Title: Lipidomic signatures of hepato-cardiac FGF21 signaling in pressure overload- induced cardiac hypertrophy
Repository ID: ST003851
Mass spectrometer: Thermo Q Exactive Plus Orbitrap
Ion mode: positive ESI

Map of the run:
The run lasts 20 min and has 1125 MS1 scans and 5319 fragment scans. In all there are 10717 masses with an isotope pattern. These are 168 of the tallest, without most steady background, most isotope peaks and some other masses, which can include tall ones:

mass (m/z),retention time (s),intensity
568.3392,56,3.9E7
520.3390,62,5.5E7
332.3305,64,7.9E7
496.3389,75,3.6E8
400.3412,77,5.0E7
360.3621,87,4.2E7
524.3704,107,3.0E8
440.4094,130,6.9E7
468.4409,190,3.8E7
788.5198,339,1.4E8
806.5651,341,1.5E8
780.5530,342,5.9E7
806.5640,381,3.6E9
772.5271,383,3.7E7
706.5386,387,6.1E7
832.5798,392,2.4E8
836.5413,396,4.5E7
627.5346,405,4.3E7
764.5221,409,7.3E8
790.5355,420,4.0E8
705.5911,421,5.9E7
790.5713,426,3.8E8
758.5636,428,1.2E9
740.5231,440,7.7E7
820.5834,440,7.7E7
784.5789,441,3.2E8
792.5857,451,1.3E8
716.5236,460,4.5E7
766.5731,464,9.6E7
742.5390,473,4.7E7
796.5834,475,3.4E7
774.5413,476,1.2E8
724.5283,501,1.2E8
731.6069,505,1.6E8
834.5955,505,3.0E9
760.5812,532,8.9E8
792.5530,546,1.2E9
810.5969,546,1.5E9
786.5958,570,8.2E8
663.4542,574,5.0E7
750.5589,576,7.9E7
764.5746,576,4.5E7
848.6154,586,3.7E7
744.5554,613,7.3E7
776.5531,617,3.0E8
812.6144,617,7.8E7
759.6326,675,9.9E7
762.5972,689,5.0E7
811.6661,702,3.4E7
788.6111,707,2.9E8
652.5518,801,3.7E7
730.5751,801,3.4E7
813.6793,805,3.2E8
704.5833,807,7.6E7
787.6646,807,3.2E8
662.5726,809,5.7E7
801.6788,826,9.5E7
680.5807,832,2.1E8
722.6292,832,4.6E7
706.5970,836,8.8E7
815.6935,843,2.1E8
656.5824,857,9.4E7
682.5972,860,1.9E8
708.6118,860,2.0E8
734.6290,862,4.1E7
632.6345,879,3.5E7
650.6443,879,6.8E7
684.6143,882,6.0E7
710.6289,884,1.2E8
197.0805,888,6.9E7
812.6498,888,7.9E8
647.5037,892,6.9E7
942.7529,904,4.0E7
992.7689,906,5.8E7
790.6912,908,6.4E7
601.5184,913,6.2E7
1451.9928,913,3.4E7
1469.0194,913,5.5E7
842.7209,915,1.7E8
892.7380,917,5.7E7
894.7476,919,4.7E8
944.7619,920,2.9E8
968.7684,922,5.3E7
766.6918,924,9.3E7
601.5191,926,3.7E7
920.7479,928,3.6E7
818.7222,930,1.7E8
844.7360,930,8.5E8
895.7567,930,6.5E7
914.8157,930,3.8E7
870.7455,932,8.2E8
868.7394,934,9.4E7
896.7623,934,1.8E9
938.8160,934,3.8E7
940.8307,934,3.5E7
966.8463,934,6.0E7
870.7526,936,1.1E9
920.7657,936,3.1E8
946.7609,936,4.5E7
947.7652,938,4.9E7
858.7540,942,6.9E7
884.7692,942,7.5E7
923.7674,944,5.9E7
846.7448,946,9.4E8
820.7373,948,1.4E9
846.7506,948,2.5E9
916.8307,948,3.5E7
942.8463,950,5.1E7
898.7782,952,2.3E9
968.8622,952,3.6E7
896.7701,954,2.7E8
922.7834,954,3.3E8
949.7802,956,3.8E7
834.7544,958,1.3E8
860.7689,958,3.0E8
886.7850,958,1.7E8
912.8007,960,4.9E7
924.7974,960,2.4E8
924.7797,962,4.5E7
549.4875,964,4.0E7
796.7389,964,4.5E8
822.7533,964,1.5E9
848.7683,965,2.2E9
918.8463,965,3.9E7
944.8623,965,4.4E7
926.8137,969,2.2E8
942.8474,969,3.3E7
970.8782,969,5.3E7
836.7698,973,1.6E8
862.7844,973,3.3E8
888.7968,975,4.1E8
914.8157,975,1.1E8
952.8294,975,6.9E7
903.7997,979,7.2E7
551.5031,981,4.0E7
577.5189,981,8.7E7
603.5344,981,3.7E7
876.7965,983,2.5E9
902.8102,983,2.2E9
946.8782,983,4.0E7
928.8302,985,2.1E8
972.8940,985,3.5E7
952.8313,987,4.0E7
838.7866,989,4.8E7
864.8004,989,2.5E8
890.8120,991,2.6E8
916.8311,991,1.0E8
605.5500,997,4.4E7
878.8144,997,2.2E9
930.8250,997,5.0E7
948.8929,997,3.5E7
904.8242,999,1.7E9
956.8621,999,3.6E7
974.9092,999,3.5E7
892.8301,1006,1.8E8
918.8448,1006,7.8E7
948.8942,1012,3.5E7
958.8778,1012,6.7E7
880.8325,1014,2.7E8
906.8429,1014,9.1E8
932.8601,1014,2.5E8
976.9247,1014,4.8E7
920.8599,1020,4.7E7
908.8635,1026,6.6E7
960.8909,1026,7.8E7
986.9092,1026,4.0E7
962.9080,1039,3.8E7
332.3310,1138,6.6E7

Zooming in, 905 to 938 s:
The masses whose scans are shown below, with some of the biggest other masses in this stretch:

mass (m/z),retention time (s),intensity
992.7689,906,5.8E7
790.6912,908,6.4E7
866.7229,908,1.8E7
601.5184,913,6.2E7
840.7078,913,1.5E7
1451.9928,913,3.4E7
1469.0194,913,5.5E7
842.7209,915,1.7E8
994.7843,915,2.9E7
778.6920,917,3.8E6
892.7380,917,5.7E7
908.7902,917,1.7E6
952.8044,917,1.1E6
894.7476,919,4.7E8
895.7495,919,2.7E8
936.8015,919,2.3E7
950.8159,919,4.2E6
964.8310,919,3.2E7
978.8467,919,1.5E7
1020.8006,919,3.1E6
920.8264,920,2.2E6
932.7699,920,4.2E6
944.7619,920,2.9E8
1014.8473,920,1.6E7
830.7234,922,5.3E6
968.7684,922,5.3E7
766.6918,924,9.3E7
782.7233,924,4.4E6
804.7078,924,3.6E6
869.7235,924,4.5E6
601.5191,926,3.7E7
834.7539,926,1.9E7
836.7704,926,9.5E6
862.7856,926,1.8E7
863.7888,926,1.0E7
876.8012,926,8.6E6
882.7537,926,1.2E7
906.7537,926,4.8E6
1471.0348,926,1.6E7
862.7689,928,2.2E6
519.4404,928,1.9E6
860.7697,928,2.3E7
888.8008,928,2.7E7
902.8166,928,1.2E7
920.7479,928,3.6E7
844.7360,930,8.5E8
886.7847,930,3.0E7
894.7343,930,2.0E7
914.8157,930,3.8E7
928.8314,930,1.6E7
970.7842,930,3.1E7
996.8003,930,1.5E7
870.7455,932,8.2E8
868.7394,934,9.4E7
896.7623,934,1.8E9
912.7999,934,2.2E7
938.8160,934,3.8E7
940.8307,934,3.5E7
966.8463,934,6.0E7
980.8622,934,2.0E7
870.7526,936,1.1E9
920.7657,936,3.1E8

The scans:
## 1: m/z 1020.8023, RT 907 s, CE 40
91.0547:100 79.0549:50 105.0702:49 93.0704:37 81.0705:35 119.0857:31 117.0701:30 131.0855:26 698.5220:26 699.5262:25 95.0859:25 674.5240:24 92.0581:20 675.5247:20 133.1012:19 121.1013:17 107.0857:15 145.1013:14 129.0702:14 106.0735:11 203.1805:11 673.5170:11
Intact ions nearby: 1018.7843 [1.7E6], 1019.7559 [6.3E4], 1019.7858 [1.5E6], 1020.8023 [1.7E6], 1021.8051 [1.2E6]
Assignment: Ion formula probably C67H106NO6+. Confidence 0.86.
Peak assignments:
  79.0549 C6H7+
  81.0705 C6H9+
  91.0547 C7H7+
  93.0704 C7H9+
  95.0859 C7H11+
  105.0702 C8H9+
  107.0857 C8H11+
  117.0701 C9H9+
  119.0857 C9H11+
  121.1013 C9H13+
  129.0702 C10H9+
  131.0855 C10H11+
  133.1012 C10H13+
  145.1013 C11H13+
  203.1805 C15H23+
  675.5247 C44H69NO4+•
  699.5262 C46H69NO4+•

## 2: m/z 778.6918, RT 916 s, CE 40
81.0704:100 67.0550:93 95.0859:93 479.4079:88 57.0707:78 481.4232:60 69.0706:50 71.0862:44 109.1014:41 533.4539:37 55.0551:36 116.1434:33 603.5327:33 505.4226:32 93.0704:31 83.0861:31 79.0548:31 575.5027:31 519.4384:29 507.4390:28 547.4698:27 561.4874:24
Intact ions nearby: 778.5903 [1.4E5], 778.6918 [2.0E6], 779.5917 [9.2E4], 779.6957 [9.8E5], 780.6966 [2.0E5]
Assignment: Ion formula C48H92NO6+; adduct and structure open. Confidence 0.94.
Peak assignments:
  55.0551 C4H7+
  57.0707 C4H9+
  67.0550 C5H7+
  69.0706 C5H9+
  71.0862 C5H11+
  79.0548 C6H7+
  81.0704 C6H9+
  83.0861 C6H11+
  93.0704 C7H9+
  95.0859 C7H11+
  109.1014 C8H13+
  561.4874 C36H65O4+
  575.5027 C37H67O4+

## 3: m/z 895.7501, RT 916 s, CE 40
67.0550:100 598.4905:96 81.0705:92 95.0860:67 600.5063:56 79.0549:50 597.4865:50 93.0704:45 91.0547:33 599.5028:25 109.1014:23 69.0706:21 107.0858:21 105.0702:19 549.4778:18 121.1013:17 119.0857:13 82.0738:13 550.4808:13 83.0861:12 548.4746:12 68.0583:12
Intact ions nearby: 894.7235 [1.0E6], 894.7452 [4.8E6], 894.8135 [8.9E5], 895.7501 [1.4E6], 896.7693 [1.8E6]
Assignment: Ion formula C56H99N2O6+; adduct and structure open. This ion alone may not settle the call. Confidence 0.92.
Peak assignments:
  67.0550 C5H7+
  69.0706 C5H9+
  79.0549 C6H7+
  81.0705 C6H9+
  83.0861 C6H11+
  91.0547 C7H7+
  93.0704 C7H9+
  95.0860 C7H11+
  105.0702 C8H9+
  107.0858 C8H11+
  109.1014 C8H13+
  119.0857 C9H11+
  121.1013 C9H13+
  549.4778 C37H61N2O+

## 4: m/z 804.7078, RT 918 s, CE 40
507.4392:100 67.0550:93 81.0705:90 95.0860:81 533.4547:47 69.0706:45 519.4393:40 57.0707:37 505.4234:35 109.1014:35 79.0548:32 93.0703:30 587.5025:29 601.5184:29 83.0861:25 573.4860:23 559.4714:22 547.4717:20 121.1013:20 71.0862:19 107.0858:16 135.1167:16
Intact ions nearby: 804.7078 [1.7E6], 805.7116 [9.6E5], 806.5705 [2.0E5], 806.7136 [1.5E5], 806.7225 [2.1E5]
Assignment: Lipid: TG 47:3 (C50H90O6, [M+NH4]+). Sum composition; the individual chains are not resolved.
Peak assignments:
  57.0707 C4H9+
  67.0550 C5H7+
  69.0706 C5H9+
  71.0862 C5H11+
  79.0548 C6H7+
  81.0705 C6H9+
  83.0861 C6H11+
  93.0703 C7H9+
  95.0860 C7H11+
  107.0858 C8H11+
  109.1014 C8H13+
  121.1013 C9H13+
  135.1167 C10H15+
  519.4393 C33H59O4+
  547.4717 C35H63O4+
  559.4714 C36H63O4+
  573.4860 C37H65O4+
  587.5025 C38H67O4+
  601.5184 C39H69O4+

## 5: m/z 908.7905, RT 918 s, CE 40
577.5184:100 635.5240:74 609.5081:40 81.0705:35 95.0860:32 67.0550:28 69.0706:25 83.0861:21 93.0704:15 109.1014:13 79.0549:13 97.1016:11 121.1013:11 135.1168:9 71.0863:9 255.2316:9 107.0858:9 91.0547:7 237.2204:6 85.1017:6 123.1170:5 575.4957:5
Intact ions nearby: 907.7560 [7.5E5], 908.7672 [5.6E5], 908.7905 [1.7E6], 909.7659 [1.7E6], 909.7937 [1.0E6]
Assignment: Ion formula probably C55H106NO8+.
Peak assignments:
  67.0550 C5H7+
  69.0706 C5H9+
  71.0863 C5H11+
  79.0549 C6H7+
  81.0705 C6H9+
  83.0861 C6H11+
  85.1017 C6H13+
  91.0547 C7H7+
  93.0704 C7H9+
  95.0860 C7H11+
  97.1016 C7H13+
  107.0858 C8H11+
  109.1014 C8H13+
  121.1013 C9H13+
  123.1170 C9H15+
  135.1168 C10H15+
  255.2316 C16H31O2+
  577.5184 C37H69O4+
  609.5081 C37H69O6+
  635.5240 C39H71O6+

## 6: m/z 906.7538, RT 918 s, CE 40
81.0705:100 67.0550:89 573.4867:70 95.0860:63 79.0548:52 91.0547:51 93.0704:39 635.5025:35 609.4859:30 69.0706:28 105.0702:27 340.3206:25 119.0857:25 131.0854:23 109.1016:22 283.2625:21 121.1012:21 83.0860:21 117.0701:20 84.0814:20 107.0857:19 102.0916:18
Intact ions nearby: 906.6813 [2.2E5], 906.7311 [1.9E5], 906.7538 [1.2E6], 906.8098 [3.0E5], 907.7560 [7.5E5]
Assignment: Ion formula C58H100NO6+; adduct and structure open. Confidence 0.98.
Peak assignments:
  67.0550 C5H7+
  69.0706 C5H9+
  79.0548 C6H7+
  81.0705 C6H9+
  83.0860 C6H11+
  91.0547 C7H7+
  93.0704 C7H9+
  95.0860 C7H11+
  105.0702 C8H9+
  107.0857 C8H11+
  109.1016 C8H13+
  117.0701 C9H9+
  119.0857 C9H11+
  121.1012 C9H13+
  131.0854 C10H11+
  283.2625 C18H35O2+
  340.3206 C21H42NO2+
  573.4867 C37H65O4+
  609.4859 C40H65O4+
  635.5025 C42H67O4+

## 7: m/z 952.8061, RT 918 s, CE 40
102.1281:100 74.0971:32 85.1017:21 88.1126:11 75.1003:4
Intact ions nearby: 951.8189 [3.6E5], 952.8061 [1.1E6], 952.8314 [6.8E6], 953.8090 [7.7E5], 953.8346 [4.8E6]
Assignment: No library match. No confident formula. Low-mass fragments fit 102.1281 C6H16N+, 88.1126 C5H14N+, 85.1017 C6H13+, 74.0971 C4H12N+. The spectrum may be mixed.

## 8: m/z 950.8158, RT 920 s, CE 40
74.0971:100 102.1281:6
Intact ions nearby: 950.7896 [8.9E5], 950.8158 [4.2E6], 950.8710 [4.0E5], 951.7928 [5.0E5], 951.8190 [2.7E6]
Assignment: Ion formula C61H108NO6+; adduct and structure open. Confidence 0.96.

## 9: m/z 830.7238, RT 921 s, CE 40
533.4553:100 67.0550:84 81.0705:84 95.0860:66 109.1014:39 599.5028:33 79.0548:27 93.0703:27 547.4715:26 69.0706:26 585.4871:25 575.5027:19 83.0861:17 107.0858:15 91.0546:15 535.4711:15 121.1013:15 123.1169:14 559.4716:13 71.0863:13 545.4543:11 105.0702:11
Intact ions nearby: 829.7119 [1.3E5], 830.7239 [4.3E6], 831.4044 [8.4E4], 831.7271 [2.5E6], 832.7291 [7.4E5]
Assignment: Lipid: TG 49:4 (C52H92O6, [M+NH4]+). Sum composition; the individual chains are not resolved.
Peak assignments:
  67.0550 C5H7+
  69.0706 C5H9+
  71.0863 C5H11+
  79.0548 C6H7+
  81.0705 C6H9+
  83.0861 C6H11+
  91.0546 C7H7+
  93.0703 C7H9+
  95.0860 C7H11+
  105.0702 C8H9+
  107.0858 C8H11+
  109.1014 C8H13+
  121.1013 C9H13+
  123.1169 C9H15+
  533.4553 C34H61O4+
  535.4711 C34H63O4+
  547.4715 C35H63O4+
  559.4716 C36H63O4+
  575.5027 C37H67O4+
  585.4871 C38H65O4+
  599.5028 C39H67O4+

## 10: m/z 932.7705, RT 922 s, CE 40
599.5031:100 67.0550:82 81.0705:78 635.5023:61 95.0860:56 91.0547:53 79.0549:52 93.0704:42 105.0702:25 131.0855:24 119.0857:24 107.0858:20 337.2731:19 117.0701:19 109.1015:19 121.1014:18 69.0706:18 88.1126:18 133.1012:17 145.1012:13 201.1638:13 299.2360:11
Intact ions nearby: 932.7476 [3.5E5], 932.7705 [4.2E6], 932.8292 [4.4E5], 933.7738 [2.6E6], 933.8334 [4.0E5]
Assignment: Ion C60H102NO6+, likely [M+NH4]+ of C60H98O6; structure open. Confidence 0.94. Likely class: Glycerolipids.
Peak assignments:
  67.0550 C5H7+
  69.0706 C5H9+
  79.0549 C6H7+
  81.0705 C6H9+
  91.0547 C7H7+
  93.0704 C7H9+
  95.0860 C7H11+
  105.0702 C8H9+
  107.0858 C8H11+
  109.1015 C8H13+
  117.0701 C9H9+
  119.0857 C9H11+
  121.1014 C9H13+
  131.0855 C10H11+
  133.1012 C10H13+
  145.1012 C11H13+
  201.1638 C15H21+
  337.2731 C21H37O3+
  599.5031 C39H67O4+
  635.5023 C42H67O4+

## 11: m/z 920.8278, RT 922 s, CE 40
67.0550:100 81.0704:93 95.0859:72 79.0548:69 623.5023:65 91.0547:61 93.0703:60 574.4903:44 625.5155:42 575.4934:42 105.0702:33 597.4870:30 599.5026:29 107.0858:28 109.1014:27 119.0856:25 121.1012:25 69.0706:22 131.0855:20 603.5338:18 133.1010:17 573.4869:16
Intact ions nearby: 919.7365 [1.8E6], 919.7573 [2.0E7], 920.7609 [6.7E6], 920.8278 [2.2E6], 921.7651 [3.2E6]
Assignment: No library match. No confident formula. Low-mass fragments fit 133.1010 C10H13+, 131.0855 C10H11+, 121.1012 C9H13+, 119.0856 C9H11+, 109.1014 C8H13+, 107.0858 C8H11+, 105.0702 C8H9+, 95.0859 C7H11+, 93.0703 C7H9+, 91.0547 C7H7+, 81.0704 C6H9+, 79.0548 C6H7+, 69.0706 C5H9+, 67.0550 C5H7+. Commonly read as 91.0547 (benzyl or tropylium), though other structures fit. The spectrum may be mixed.

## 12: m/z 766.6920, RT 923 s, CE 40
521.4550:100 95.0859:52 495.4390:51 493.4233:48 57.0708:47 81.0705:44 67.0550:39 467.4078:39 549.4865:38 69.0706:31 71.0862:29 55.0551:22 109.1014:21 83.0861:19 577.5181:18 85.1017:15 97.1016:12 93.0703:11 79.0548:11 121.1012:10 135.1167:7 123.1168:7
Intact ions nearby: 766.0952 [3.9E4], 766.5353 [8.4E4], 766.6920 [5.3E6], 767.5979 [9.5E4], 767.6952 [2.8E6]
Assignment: Level 3: TG 44:1 | C47H88O6 | [M+NH4]+.
Peak assignments:
  55.0551 C4H7+
  57.0708 C4H9+
  67.0550 C5H7+
  69.0706 C5H9+
  71.0862 C5H11+
  79.0548 C6H7+
  81.0705 C6H9+
  83.0861 C6H11+
  85.1017 C6H13+
  93.0703 C7H9+
  95.0859 C7H11+
  97.1016 C7H13+
  109.1014 C8H13+
  121.1012 C9H13+
  123.1168 C9H15+
  135.1167 C10H15+
  521.4550 C33H61O4+
  549.4865 C35H65O4+
  577.5181 C37H69O4+

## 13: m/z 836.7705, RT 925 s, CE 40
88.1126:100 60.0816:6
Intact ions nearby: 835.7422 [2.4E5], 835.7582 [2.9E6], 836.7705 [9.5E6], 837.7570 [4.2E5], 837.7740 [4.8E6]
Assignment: Ion formula probably C52H102NO6+. Confidence 0.83.

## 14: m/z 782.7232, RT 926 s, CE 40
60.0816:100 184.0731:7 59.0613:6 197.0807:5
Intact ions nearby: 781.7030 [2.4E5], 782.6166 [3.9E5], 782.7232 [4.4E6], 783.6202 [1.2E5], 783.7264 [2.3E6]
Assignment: Ion formula C48H96NO6+; adduct and structure open. Confidence 0.97.
Peak assignments:
  197.0807 C10H13O4+

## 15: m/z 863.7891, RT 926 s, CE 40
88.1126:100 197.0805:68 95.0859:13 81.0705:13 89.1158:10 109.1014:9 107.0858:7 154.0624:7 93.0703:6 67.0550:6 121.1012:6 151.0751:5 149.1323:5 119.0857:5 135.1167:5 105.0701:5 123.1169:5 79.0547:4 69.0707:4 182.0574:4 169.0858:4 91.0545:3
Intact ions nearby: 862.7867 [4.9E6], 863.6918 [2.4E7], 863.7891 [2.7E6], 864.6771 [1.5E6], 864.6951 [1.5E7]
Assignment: Ion formula probably C54H104NO6+. The selected precursor is its M+1 isotope peak. Confidence 0.82. The spectrum may be mixed.

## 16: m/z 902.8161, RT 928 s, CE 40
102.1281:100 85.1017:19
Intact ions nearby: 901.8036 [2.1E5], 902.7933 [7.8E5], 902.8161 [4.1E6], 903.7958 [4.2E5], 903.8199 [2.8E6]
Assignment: Ion formula C57H108NO6+; adduct and structure open. Confidence 0.98.
Peak assignments:
  85.1017 C6H13+

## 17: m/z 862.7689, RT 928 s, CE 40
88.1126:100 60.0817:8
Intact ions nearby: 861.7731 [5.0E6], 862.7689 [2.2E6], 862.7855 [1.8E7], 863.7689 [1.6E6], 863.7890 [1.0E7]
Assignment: Ion formula probably C54H102NO6+. The selected precursor is its M+2 isotope peak. Confidence 0.54. The spectrum may be mixed.

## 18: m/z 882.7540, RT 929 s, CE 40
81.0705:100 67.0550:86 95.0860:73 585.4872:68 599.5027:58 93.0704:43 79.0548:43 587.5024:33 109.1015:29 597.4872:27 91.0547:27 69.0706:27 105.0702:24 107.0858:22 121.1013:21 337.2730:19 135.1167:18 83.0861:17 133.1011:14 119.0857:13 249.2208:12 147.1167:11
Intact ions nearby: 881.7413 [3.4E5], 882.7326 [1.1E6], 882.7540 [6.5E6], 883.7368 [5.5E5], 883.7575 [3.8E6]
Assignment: Ion formula probably C56H100NO6+.
Peak assignments:
  67.0550 C5H7+
  69.0706 C5H9+
  79.0548 C6H7+
  81.0705 C6H9+
  83.0861 C6H11+
  91.0547 C7H7+
  93.0704 C7H9+
  95.0860 C7H11+
  105.0702 C8H9+
  107.0858 C8H11+
  109.1015 C8H13+
  119.0857 C9H11+
  121.1013 C9H13+
  133.1011 C10H13+
  135.1167 C10H15+
  147.1167 C11H15+
  249.2208 C17H29O+
  337.2730 C21H37O3+
  585.4872 C38H65O4+
  587.5024 C38H67O4+
  597.4872 C39H65O4+
  599.5027 C39H67O4+

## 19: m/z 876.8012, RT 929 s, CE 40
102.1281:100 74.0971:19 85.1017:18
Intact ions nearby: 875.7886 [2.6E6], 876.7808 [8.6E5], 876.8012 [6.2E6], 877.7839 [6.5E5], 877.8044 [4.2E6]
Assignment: Ion formula probably C55H106NO6+. Confidence 0.85. Likely class: Glycerolipids.
Peak assignments:
  85.1017 C6H13+

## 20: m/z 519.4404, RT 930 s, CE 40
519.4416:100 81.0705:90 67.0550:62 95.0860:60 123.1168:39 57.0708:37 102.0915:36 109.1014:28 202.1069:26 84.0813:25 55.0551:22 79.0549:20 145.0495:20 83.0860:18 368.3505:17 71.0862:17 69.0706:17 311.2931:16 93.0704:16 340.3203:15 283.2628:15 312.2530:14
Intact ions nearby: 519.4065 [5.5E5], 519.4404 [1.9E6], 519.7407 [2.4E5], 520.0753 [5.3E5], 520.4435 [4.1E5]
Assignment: This mass peaks at the same time as that of scan 4, whose fragments include this mass, so it may be a piece formed before the scan. Going by this scan only: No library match. Ranked ion formulas (unconfirmed): C27H60N4O3P+ 0.30. Low-mass fragments fit 123.1168 C9H15+, 109.1014 C8H13+, 95.0860 C7H11+, 93.0704 C7H9+, 84.0813 C5H10N+, 83.0860 C6H11+, 81.0705 C6H9+, 79.0549 C6H7+, 71.0862 C5H11+, 69.0706 C5H9+, 67.0550 C5H7+, 57.0708 C4H9+, 55.0551 C4H7+. Commonly read as 84.0813 (lysine or pipecolate immonium), though other structures fit.

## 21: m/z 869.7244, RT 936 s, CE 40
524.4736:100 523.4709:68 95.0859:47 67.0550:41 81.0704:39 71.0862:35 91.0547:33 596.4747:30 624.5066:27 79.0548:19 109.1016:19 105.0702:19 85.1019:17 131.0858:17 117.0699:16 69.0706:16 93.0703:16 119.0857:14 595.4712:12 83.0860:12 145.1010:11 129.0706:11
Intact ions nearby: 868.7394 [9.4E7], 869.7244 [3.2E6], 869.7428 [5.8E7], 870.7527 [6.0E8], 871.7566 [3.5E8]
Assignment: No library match. No confident formula. Low-mass fragments fit 145.1010 C11H13+, 131.0858 C10H11+, 129.0706 C10H9+, 119.0857 C9H11+, 117.0699 C9H9+, 109.1016 C8H13+, 105.0702 C8H9+, 95.0859 C7H11+, 93.0703 C7H9+, 91.0547 C7H7+, 85.1019 C6H13+, 83.0860 C6H11+, 81.0704 C6H9+, 79.0548 C6H7+, 71.0862 C5H11+, 69.0706 C5H9+, 67.0550 C5H7+. Commonly read as 91.0547 (benzyl or tropylium), though other structures fit. The spectrum may be mixed.

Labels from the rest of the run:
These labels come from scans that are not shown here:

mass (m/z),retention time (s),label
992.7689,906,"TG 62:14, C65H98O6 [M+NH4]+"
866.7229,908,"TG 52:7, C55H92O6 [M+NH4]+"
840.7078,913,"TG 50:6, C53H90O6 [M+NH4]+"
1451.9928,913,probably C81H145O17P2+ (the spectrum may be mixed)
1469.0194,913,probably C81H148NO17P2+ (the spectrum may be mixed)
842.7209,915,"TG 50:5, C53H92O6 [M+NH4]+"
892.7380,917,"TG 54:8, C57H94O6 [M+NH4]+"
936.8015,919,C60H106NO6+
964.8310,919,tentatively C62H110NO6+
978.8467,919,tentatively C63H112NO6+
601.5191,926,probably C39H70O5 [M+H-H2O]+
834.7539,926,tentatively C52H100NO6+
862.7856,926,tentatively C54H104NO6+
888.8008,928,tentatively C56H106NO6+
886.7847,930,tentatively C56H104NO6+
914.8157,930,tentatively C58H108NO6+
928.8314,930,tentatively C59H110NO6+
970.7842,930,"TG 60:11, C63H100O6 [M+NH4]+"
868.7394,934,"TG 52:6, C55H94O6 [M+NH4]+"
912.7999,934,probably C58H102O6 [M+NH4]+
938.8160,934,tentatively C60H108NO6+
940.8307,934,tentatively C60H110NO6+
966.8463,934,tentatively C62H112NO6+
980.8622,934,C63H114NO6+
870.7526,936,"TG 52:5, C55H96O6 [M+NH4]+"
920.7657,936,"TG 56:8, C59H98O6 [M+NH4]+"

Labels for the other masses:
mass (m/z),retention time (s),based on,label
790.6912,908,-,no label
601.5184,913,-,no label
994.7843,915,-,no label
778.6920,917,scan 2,C48H92NO6+
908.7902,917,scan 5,tentatively C55H106NO8+
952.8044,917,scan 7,no label
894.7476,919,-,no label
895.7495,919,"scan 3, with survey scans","probably an isotope peak of 894.7476, and not the ion that its scan alone suggests"
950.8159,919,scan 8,C61H108NO6+
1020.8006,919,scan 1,tentatively C67H106NO6+
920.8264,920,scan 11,no label
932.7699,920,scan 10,probably C60H98O6 [M+NH4]+
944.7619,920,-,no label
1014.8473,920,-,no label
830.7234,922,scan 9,"TG 49:4, C52H92O6 [M+NH4]+"
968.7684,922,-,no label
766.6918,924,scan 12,"TG 44:1, C47H88O6 [M+NH4]+"
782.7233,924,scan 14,C48H96NO6+
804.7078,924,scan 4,"TG 47:3, C50H90O6 [M+NH4]+"
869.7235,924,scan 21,no label
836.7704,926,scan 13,tentatively C52H102NO6+
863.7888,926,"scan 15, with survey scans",probably an isotope peak of 862.7856
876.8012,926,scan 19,tentatively C55H106NO6+
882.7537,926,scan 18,tentatively C56H100NO6+
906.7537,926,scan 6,C58H100NO6+
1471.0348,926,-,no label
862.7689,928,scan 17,perhaps an isotope peak of C54H102NO6+
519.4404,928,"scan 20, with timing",probably an in-source fragment of the molecule that gives 804.7078 (TG 47:3)
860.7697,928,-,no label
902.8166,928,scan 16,C57H108NO6+
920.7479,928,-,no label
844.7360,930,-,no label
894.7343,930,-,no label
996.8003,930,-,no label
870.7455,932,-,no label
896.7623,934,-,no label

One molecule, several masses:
- At 924 s, 2 masses probably come from one molecule, TG 47:3 (C50H90O6): 804.7078 [M+NH4]+ and 519.4404 fragment.